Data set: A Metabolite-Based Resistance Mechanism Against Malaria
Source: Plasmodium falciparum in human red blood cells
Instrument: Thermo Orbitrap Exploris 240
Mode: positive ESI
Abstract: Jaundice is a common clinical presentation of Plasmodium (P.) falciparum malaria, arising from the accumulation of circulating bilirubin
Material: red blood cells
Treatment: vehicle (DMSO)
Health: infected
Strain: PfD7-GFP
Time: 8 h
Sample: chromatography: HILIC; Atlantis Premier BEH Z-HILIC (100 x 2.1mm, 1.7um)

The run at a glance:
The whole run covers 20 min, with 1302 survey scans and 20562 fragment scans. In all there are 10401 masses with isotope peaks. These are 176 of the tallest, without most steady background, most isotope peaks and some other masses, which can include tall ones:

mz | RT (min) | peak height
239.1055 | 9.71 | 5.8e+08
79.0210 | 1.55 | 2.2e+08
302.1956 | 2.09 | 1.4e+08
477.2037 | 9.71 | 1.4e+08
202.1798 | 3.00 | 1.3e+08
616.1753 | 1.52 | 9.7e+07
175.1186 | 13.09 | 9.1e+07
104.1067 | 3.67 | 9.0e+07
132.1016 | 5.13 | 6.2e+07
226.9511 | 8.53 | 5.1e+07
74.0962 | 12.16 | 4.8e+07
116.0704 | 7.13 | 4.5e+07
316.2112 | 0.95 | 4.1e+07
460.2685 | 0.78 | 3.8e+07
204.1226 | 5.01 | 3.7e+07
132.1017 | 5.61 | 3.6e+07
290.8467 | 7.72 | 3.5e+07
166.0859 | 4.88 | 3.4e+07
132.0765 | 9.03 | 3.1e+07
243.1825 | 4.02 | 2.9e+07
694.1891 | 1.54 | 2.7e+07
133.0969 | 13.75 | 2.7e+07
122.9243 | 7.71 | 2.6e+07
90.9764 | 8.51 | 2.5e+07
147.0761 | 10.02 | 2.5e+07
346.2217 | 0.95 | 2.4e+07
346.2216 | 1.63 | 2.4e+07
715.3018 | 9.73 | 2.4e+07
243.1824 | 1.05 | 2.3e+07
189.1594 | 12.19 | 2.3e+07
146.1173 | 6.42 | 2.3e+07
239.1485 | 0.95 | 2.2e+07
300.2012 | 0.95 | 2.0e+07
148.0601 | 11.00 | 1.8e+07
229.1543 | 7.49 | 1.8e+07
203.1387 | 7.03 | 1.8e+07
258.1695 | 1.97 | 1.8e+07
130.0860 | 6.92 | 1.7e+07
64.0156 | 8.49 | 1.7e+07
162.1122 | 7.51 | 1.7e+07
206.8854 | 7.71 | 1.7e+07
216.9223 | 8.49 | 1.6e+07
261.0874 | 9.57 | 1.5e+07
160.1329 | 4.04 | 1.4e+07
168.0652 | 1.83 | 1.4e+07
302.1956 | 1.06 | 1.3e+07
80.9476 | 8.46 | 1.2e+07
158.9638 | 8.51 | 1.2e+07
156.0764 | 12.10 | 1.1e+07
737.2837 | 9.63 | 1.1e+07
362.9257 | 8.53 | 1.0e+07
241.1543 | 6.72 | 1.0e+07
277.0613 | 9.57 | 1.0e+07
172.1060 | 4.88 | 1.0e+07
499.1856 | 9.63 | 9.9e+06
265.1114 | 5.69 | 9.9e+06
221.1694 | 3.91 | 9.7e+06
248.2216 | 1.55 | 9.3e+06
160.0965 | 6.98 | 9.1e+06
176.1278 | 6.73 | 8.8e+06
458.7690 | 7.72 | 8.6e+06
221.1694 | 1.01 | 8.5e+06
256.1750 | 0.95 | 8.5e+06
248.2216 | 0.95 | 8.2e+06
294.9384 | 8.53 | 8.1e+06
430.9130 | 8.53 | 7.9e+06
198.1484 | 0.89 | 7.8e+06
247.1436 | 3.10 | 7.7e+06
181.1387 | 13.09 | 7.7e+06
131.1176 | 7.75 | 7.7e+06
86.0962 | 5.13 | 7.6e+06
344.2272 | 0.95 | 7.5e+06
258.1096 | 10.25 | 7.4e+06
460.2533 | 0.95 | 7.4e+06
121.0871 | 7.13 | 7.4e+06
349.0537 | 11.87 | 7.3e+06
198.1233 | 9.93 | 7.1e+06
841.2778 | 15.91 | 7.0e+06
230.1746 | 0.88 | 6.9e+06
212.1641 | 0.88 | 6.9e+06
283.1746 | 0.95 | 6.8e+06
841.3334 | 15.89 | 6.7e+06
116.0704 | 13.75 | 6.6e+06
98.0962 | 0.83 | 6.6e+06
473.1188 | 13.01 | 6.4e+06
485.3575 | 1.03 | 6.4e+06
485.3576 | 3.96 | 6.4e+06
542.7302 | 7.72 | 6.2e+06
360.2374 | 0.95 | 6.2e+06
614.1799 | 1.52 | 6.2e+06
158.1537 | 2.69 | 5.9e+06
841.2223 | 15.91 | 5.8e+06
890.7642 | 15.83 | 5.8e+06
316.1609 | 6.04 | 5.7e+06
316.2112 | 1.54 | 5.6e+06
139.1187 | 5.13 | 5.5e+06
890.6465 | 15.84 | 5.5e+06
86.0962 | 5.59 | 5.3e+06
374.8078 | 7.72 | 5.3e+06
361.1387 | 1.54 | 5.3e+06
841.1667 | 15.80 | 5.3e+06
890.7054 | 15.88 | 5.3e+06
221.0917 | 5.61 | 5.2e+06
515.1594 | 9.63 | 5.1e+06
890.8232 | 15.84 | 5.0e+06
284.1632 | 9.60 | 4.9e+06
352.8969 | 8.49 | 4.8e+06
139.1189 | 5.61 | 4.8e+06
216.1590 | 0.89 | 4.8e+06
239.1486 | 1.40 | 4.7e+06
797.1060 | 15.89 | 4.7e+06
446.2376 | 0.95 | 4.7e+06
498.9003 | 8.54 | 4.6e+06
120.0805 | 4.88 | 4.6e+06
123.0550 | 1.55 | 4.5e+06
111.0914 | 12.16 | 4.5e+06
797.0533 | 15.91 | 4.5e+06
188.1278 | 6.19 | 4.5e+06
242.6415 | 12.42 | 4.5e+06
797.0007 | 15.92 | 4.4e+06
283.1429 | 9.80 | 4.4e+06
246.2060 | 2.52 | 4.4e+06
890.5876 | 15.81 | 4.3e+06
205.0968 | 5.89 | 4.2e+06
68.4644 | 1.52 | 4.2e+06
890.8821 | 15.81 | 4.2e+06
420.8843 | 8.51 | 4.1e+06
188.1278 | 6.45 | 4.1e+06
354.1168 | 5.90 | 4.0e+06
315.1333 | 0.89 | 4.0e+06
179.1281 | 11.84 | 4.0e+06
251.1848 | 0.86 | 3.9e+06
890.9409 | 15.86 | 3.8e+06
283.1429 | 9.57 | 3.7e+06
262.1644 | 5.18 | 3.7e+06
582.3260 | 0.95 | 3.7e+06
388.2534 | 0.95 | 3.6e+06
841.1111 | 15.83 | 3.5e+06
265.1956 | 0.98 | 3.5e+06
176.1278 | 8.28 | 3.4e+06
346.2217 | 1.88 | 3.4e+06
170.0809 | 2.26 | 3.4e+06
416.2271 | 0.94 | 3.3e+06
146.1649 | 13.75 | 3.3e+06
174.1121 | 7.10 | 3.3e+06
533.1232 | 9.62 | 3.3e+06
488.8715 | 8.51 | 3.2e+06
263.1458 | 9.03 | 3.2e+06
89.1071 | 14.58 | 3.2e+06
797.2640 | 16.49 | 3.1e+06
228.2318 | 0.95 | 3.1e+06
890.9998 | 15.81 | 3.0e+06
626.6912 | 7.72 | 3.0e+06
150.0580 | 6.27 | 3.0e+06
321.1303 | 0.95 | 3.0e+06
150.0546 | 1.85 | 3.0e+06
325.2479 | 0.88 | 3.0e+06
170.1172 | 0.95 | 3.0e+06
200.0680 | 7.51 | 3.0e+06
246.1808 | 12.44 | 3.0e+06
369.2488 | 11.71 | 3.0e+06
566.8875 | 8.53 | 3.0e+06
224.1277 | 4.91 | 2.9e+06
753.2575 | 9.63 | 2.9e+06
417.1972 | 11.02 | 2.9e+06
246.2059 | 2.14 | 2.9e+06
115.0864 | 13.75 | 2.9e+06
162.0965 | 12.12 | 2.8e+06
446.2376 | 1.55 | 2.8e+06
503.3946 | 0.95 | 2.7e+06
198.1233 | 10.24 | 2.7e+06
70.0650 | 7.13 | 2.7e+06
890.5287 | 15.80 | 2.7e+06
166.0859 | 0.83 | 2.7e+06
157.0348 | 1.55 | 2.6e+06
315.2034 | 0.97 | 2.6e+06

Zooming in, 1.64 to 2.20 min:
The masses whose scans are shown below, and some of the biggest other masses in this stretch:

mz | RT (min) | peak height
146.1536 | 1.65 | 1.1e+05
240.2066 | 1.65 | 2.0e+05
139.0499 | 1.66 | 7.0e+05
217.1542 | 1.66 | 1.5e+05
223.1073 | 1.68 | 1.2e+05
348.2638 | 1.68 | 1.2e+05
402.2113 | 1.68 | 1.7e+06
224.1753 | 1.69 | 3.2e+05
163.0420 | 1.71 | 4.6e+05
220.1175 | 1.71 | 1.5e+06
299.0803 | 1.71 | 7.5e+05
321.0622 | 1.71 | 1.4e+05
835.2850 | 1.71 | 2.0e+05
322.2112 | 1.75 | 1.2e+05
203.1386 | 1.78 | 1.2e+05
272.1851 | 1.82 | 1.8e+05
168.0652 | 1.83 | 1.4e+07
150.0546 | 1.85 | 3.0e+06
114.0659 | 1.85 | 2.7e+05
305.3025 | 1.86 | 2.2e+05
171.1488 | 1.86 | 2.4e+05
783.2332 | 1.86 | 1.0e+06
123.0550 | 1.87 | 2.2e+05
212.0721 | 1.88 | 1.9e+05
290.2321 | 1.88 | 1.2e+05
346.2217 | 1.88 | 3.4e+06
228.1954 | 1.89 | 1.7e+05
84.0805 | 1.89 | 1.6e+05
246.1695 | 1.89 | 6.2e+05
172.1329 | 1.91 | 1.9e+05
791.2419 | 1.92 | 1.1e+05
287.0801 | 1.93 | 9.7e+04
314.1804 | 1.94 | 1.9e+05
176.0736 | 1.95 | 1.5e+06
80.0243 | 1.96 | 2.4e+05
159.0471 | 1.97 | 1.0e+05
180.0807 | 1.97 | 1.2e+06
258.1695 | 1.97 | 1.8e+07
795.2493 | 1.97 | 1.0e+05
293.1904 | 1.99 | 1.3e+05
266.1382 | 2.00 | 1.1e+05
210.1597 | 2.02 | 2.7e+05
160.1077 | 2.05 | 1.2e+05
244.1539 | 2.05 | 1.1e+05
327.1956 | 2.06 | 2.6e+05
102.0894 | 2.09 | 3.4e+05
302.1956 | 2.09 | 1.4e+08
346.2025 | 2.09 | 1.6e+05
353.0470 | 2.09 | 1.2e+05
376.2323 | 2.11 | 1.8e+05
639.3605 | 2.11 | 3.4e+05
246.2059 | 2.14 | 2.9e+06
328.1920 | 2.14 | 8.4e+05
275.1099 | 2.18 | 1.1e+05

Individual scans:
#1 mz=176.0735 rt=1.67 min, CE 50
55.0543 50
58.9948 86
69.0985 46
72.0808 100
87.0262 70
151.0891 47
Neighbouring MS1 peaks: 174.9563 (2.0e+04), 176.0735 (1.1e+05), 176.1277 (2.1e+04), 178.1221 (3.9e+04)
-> Likely formula C7H13NO2S ([M+H]+, ion C7H14NO2S+). Estimated probability 0.93. Likely class: Carboxylic acids and derivatives.
Candidates for C7H13NO2S [M+H]+, with the chance of each:
- 2-propyl-1,3-thiazolidine-4-carboxylic acid, CCCC1NC(C(=O)O)CS1, p=14%
- 2-propan-2-yl-1,3-thiazolidine-4-carboxylic acid, CC(C)C1NC(C(=O)O)CS1, p=8%
- none of these, p=78%
Peak assignments:
- 87.0262 C4H7S+ (loss of C3H7NO2)
- 72.0808 C4H10N+
- 58.9948 C2H3S+
- 55.0543 C4H7+

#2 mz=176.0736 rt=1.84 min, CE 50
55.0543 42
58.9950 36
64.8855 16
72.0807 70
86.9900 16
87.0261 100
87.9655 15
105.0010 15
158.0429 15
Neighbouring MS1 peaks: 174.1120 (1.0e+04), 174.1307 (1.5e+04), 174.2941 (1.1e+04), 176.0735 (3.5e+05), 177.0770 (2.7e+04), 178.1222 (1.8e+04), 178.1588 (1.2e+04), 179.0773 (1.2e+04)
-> Likely formula C7H13NO2S ([M+H]+, ion C7H14NO2S+). Estimated probability 0.94. Likely class: Carboxylic acids and derivatives.
Candidates for C7H13NO2S [M+H]+, with the chance of each:
- 2-propyl-1,3-thiazolidine-4-carboxylic acid, CCCC1NC(C(=O)O)CS1, p=14%
- 2-propan-2-yl-1,3-thiazolidine-4-carboxylic acid, CC(C)C1NC(C(=O)O)CS1, p=8%
- none of these, p=78%
Peak assignments:
- 105.0010 C3H5O2S+ (loss of C4H9N)
- 87.0261 C4H7S+ (loss of C3H7NO2)
- 86.9900 C3H3OS+ (loss of C4H11NO)
- 72.0807 C4H10N+
- 58.9950 C2H3S+
- 55.0543 C4H7+

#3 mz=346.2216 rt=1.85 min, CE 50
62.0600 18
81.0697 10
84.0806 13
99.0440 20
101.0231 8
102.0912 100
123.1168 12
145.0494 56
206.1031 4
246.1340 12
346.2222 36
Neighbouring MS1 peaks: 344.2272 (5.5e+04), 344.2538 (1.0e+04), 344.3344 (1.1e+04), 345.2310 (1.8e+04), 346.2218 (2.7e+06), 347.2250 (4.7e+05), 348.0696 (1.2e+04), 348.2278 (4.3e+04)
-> Likely formula C17H31NO6 ([M+H]+, ion C17H32NO6+). Estimated probability 0.91.
Candidates for C17H31NO6 [M+H]+, with the chance of each:
- CC1(C)CC(O)CC(C)(C)N1CCOC(=O)CCC(=O)OCCO (in silico), p=13%
- none of these, p=87%
Peak assignments:
- 346.2222 C17H32NO6+ precursor
- 246.1340 C11H20NO5+
- 206.1031 C8H16NO5+
- 145.0494 C6H9O4+
- 123.1168 C9H15+
- 102.0912 C5H12NO+
- 101.0231 C4H5O3+
- 99.0440 C5H7O2+
- 84.0806 C5H10N+
- 81.0697 C6H9+
- 62.0600 C2H8NO+

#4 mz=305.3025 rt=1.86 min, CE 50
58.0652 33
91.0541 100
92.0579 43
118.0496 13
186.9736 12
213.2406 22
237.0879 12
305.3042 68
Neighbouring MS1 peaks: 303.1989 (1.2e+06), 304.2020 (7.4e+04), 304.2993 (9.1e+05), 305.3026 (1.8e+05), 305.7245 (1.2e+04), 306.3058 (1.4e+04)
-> Benzododecinium, CCCCCCCCCCCC[N+](C)(C)Cc1ccccc1 or a close isomer (C21H38N, [M]+). Estimated probability 0.90. Likely class: Benzene and substituted derivatives. The selected precursor is its M+1 isotope peak.

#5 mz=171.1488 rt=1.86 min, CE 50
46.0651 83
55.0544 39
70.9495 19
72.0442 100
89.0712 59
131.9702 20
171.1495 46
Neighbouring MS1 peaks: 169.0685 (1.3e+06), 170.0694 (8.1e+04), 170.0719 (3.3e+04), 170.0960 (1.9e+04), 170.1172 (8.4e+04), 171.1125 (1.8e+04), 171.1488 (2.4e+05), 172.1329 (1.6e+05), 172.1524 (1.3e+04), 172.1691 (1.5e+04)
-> [M+H]+ of C9H18N2O: 3-Cyclohexyl-1,1-dimethylurea, CN(C)C(=O)NC1CCCCC1. Estimated probability 0.91.
Candidates for C9H18N2O [M+H]+, with the chance of each:
- 3-Cyclohexyl-1,1-dimethylurea, CN(C)C(=O)NC1CCCCC1, p=91%
- none of these, p=9%
Peak assignments:
- 171.1495 C9H19N2O+ precursor
- 89.0712 C3H9N2O+ (loss of C6H10)
- 72.0442 C3H6NO+ (loss of C6H13N)
- 55.0544 C4H7+
- 46.0651 C2H8N+

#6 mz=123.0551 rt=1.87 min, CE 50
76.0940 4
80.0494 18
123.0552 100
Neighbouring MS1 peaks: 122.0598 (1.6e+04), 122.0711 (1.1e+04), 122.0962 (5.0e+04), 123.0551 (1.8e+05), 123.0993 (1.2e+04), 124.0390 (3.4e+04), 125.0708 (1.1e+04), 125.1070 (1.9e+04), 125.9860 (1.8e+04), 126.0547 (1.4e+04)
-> Likely formula C6H6N2O ([M+H]+, ion C6H7N2O+). This scan alone may not settle the call. Estimated probability 0.79.
Candidates for C6H6N2O [M+H]+, with the chance of each:
- Nicotinamide, NC(=O)c1cccnc1, p=44%
- Isonicotinamide, NC(=O)c1ccncc1, p=13%
- none of these, p=43%
Peak assignments:
- 123.0552 C6H7N2O+ precursor
- 80.0494 C5H6N+ (loss of HNCO)

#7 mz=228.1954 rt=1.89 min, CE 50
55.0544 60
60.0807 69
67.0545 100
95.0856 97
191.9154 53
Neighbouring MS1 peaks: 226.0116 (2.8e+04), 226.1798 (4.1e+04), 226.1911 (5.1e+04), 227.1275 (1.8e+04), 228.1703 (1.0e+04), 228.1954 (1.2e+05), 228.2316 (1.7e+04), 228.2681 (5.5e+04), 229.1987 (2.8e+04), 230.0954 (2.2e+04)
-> The ion is C13H26NO2+. Estimated probability 1.00.
Peak assignments:
- 95.0856 C7H11+
- 67.0545 C5H7+
- 60.0807 C3H10N+
- 55.0544 C4H7+

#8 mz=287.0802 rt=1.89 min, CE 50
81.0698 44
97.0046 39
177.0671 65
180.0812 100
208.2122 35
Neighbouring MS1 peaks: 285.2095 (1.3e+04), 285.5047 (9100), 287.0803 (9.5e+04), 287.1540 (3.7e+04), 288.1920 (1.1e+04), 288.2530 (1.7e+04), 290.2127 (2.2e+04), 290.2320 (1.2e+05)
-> Likely formula C9H20O6P2 ([M+H]+, ion C9H21O6P2+). Estimated probability 0.73.
Candidates for C9H20O6P2 [M+H]+, with the chance of each:
- CCC1(COP(C)(=O)OC)COP(C)(=O)OC1, p=40%
- none of these, p=60%
Peak assignments:
- 177.0671 C7H14O3P+
- 97.0046 CH6O3P+
- 81.0698 C6H9+

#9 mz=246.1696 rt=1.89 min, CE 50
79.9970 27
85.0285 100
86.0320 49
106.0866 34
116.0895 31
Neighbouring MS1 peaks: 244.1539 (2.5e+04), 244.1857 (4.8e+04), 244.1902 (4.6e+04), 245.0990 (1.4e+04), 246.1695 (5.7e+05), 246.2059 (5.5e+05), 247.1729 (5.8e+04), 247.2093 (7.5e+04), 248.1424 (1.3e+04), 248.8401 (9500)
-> The ion is C12H24NO4+. Estimated probability 0.96.
Peak assignments:
- 106.0866 C4H12NO2+
- 85.0285 C4H5O2+

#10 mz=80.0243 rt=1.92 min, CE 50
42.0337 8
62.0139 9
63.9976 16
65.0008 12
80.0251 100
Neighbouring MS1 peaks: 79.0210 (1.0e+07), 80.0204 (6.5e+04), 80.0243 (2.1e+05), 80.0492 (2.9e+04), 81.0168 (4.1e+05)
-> The ion is C2H7OS+. The selected precursor is its M+1 isotope peak.

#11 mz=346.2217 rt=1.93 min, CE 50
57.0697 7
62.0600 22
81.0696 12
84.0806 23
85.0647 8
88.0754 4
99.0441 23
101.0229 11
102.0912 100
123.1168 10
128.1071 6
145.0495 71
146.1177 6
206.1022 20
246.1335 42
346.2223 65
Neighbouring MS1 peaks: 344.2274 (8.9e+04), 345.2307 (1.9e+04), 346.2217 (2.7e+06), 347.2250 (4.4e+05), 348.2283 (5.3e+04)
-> Likely formula C17H31NO6 ([M+H]+, ion C17H32NO6+). Estimated probability 0.92.
Candidates for C17H31NO6 [M+H]+, with the chance of each:
- CC1(C)CC(O)CC(C)(C)N1CCOC(=O)CCC(=O)OCCO (in silico), p=13%
- none of these, p=87%
Peak assignments:
- 346.2223 C17H32NO6+ precursor
- 246.1335 C11H20NO5+
- 206.1022 C8H16NO5+
- 146.1177 C7H16NO2+
- 145.0495 C6H9O4+
- 128.1071 C7H14NO+
- 123.1168 C9H15+
- 102.0912 C5H12NO+
- 101.0229 C4H5O3+
- 99.0441 C5H7O2+
- 88.0754 C4H10NO+
- 85.0647 C5H9O+
- 84.0806 C5H10N+
- 81.0696 C6H9+
- 62.0600 C2H8NO+
- 57.0697 C4H9+

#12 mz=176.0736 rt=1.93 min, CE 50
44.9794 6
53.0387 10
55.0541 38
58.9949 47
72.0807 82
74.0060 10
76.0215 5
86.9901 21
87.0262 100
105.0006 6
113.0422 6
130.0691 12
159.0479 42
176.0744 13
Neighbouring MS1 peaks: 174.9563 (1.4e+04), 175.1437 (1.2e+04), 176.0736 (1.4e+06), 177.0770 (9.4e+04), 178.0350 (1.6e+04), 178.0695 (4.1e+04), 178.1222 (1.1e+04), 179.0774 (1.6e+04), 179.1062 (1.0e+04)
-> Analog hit: S-allyl-L-cysteine | C=CCSCC(N)C(=O)O | [M+H]+ | delta +14.0157 | +CH2. So [M+H]+ of C7H13NO2S. The link is tentative.
Peak assignments:
- 176.0744 C7H14NO2S+ precursor
- 159.0479 C7H11O2S+ (loss of NH3)
- 130.0691 C6H12NS+ (loss of CH2O2)
- 113.0422 C6H9S+ (loss of CH5NO2)
- 87.0262 C4H7S+ (loss of C3H7NO2)
- 86.9901 C3H3OS+ (loss of C4H11NO)
- 74.0060 C2H4NS+
- 58.9949 C2H3S+
- 55.0541 C4H7+
- 44.9794 CHS+

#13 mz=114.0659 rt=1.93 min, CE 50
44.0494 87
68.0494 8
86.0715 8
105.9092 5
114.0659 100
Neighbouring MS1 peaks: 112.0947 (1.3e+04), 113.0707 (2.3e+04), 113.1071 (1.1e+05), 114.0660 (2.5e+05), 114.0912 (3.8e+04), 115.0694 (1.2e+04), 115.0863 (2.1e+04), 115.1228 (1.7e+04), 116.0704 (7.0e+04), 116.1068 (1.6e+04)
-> Likely Creatinine, CN1CC(=O)NC1=N (C4H7N3O, [M+H]+). Estimated probability 0.85.
Candidates for C4H7N3O [M+H]+, with the chance of each:
- Creatinine, CN1CC(=O)NC1=N, p=85%
- none of these, p=15%
Peak assignments:
- 114.0659 C4H8N3O+ precursor
- 86.0715 C3H8N3+ (loss of CO)
- 44.0494 C2H6N+ (loss of C2H2N2O)

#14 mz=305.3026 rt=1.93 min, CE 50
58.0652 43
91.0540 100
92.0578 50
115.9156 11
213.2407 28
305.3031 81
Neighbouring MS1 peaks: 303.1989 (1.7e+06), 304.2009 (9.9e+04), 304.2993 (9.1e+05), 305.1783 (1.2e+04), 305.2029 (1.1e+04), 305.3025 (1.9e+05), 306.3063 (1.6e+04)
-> Benzododecinium, CCCCCCCCCCCC[N+](C)(C)Cc1ccccc1 or a close isomer (C21H38N, [M]+). Estimated probability 0.90. Likely class: Benzene and substituted derivatives. The selected precursor is its M+1 isotope peak.

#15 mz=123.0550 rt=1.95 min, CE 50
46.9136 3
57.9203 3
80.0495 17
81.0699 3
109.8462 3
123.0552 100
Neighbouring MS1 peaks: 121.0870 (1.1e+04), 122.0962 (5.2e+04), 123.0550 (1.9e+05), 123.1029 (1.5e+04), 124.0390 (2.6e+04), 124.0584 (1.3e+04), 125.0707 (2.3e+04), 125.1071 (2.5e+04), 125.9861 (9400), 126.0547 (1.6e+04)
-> Likely formula C6H6N2O ([M+H]+, ion C6H7N2O+). Estimated probability 0.86.
Candidates for C6H6N2O [M+H]+, with the chance of each:
- Isonicotinamide, NC(=O)c1ccncc1, p=37%
- Nicotinamide, NC(=O)c1cccnc1, p=17%
- 4H-pyrrolo[1,2-e][1,2,5]oxadiazine, C1=NOc2cccn2C1, p=4%
- none of these, p=42%
Peak assignments:
- 123.0552 C6H7N2O+ precursor
- 80.0495 C5H6N+ (loss of HNCO)

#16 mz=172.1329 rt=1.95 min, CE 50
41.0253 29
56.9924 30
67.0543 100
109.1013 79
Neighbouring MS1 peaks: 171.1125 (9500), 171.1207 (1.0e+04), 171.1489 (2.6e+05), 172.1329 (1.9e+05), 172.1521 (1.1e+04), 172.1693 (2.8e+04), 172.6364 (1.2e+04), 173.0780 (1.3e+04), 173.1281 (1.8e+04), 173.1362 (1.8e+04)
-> Likely formula C9H17NO2 ([M+H]+, ion C9H18NO2+). Estimated probability 0.80.
Candidates for C9H17NO2 [M+H]+, with the chance of each:
- 1-Amino-4-ethylcyclohexanecarboxylic acid, CCC1CCC(N)(C(=O)O)CC1, p=29%
- none of these, p=71%
Peak assignments:
- 109.1013 C8H13+ (loss of CH5NO2)
- 67.0543 C5H7+

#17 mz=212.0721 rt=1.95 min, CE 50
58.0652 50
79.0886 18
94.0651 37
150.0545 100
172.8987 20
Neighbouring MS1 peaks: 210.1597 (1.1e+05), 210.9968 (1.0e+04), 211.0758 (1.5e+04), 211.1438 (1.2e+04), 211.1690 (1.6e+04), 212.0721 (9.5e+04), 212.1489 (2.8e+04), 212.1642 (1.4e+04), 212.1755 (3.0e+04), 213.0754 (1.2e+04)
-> Low-mass fragments fit 150.0545 C8H8NO2+, 94.0651 C6H8N+, 58.0652 C3H8N+. Formula: undetermined. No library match.

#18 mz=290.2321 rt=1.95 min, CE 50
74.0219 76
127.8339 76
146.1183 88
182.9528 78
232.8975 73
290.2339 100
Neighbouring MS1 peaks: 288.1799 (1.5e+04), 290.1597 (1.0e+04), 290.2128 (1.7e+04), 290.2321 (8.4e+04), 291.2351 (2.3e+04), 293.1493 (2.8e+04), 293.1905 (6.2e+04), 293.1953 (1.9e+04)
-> Tentative composition C15H32NO4+. Much of the strong signal is not assigned to this ion.

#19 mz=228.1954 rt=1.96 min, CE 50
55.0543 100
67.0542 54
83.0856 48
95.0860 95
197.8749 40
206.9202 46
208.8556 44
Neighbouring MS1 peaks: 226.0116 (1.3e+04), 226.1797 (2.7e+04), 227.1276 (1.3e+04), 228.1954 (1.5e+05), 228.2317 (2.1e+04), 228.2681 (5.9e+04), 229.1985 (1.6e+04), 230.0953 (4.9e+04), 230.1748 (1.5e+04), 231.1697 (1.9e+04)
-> The ion is C13H26NO2+. Estimated probability 0.98.
Peak assignments:
- 95.0860 C7H11+
- 83.0856 C6H11+
- 67.0542 C5H7+
- 55.0543 C4H7+

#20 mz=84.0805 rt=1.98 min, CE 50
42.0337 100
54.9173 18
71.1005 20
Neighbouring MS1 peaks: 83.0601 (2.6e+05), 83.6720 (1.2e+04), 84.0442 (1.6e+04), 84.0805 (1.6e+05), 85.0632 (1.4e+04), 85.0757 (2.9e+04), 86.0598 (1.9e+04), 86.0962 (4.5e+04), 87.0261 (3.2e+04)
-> The ion is C5H10N+. Possibly formed in the source. Estimated probability 1.00.
Peak assignments:
- 42.0337 C2H4N+ (loss of C3H6)

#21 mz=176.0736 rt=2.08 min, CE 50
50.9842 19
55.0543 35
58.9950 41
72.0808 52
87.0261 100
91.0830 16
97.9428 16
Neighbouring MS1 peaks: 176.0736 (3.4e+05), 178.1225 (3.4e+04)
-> The ion is C7H14NO2S+. Estimated probability 1.00. Likely class: Carboxylic acids and derivatives.
Peak assignments:
- 87.0261 C4H7S+ (loss of C3H7NO2)
- 72.0808 C4H10N+
- 58.9950 C2H3S+
- 55.0543 C4H7+

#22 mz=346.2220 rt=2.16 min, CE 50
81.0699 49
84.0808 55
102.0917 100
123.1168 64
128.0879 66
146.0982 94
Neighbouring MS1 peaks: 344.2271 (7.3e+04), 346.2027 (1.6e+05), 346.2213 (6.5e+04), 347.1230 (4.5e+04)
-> Likely formula C17H31NO6 ([M+H]+, ion C17H32NO6+). This scan alone may not settle the call. Estimated probability 0.86. The spectrum may be mixed.
Candidates for C17H31NO6 [M+H]+, with the chance of each:
- CC1(C)CC(O)CC(C)(C)N1CCOC(=O)CCC(=O)OCCO (in silico), p=11%
- none of these, p=89%
Peak assignments:
- 123.1168 C9H15+
- 102.0917 C5H12NO+
- 84.0808 C5H10N+
- 81.0699 C6H9+

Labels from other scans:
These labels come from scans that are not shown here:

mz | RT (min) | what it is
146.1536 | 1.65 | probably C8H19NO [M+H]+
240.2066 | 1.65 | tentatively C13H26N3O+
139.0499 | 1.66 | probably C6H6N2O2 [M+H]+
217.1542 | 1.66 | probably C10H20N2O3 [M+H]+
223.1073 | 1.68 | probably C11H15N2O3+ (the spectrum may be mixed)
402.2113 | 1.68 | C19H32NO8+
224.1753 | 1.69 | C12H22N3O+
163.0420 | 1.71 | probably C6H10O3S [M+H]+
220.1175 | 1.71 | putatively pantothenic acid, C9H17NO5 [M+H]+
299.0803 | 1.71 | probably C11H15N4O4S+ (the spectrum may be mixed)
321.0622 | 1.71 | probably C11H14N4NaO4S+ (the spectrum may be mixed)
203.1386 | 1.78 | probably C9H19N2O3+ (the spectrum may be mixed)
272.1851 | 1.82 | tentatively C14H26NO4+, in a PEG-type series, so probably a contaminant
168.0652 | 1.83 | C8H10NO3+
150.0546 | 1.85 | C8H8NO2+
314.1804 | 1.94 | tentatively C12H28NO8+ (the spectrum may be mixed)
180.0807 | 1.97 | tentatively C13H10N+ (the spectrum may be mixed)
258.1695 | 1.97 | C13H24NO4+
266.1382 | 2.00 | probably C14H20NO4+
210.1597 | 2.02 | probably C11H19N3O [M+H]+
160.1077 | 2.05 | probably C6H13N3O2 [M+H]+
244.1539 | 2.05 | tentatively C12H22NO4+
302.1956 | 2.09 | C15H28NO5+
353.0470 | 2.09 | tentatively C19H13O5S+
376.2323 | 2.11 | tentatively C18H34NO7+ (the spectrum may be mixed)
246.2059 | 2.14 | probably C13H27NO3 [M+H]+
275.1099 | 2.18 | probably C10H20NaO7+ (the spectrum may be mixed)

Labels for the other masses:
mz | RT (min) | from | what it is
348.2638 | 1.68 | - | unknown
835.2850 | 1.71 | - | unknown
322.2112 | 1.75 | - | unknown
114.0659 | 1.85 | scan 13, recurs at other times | likely Creatinine, C4H7N3O [M+H]+ (perhaps background, or a peak's tail)
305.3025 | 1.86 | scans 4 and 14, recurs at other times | perhaps an isotope peak of C21H38N+ (perhaps background, or a peak's tail)
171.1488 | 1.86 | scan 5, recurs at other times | 3-Cyclohexyl-1,1-dimethylurea, C9H18N2O [M+H]+ (perhaps background, or a peak's tail)
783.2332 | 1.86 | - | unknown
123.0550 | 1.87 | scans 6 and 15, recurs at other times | probably C6H6N2O [M+H]+ (perhaps background, or a peak's tail)
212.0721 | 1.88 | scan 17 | unknown
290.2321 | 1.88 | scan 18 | tentatively C15H32NO4+ (the spectrum may be mixed)
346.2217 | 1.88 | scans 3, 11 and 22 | probably C17H31NO6 [M+H]+
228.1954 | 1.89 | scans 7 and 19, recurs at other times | C13H26NO2+ (perhaps background, or a peak's tail)
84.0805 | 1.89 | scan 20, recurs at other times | C5H10N+ (perhaps background, or a peak's tail)
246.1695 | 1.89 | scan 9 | C12H24NO4+
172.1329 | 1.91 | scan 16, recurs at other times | probably C9H17NO2 [M+H]+ (perhaps background, or a peak's tail)
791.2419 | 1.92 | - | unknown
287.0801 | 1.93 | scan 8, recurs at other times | probably C9H20O6P2 [M+H]+ (perhaps background, or a peak's tail)
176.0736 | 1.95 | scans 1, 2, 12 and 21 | probably C7H13NO2S [M+H]+
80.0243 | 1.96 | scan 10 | perhaps an isotope peak of C2H7OS+
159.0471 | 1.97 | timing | probably [M+H-NH3]+ of the molecule that gives 176.0736 (C7H13NO2S)
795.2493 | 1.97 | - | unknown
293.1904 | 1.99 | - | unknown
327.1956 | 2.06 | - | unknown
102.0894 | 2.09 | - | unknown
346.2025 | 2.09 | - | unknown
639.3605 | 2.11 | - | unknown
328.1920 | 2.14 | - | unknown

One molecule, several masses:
- At 1.95 min, 2 masses probably come from one molecule, C7H13NO2S: 176.0736 [M+H]+ and 159.0471 [M+H-NH3]+.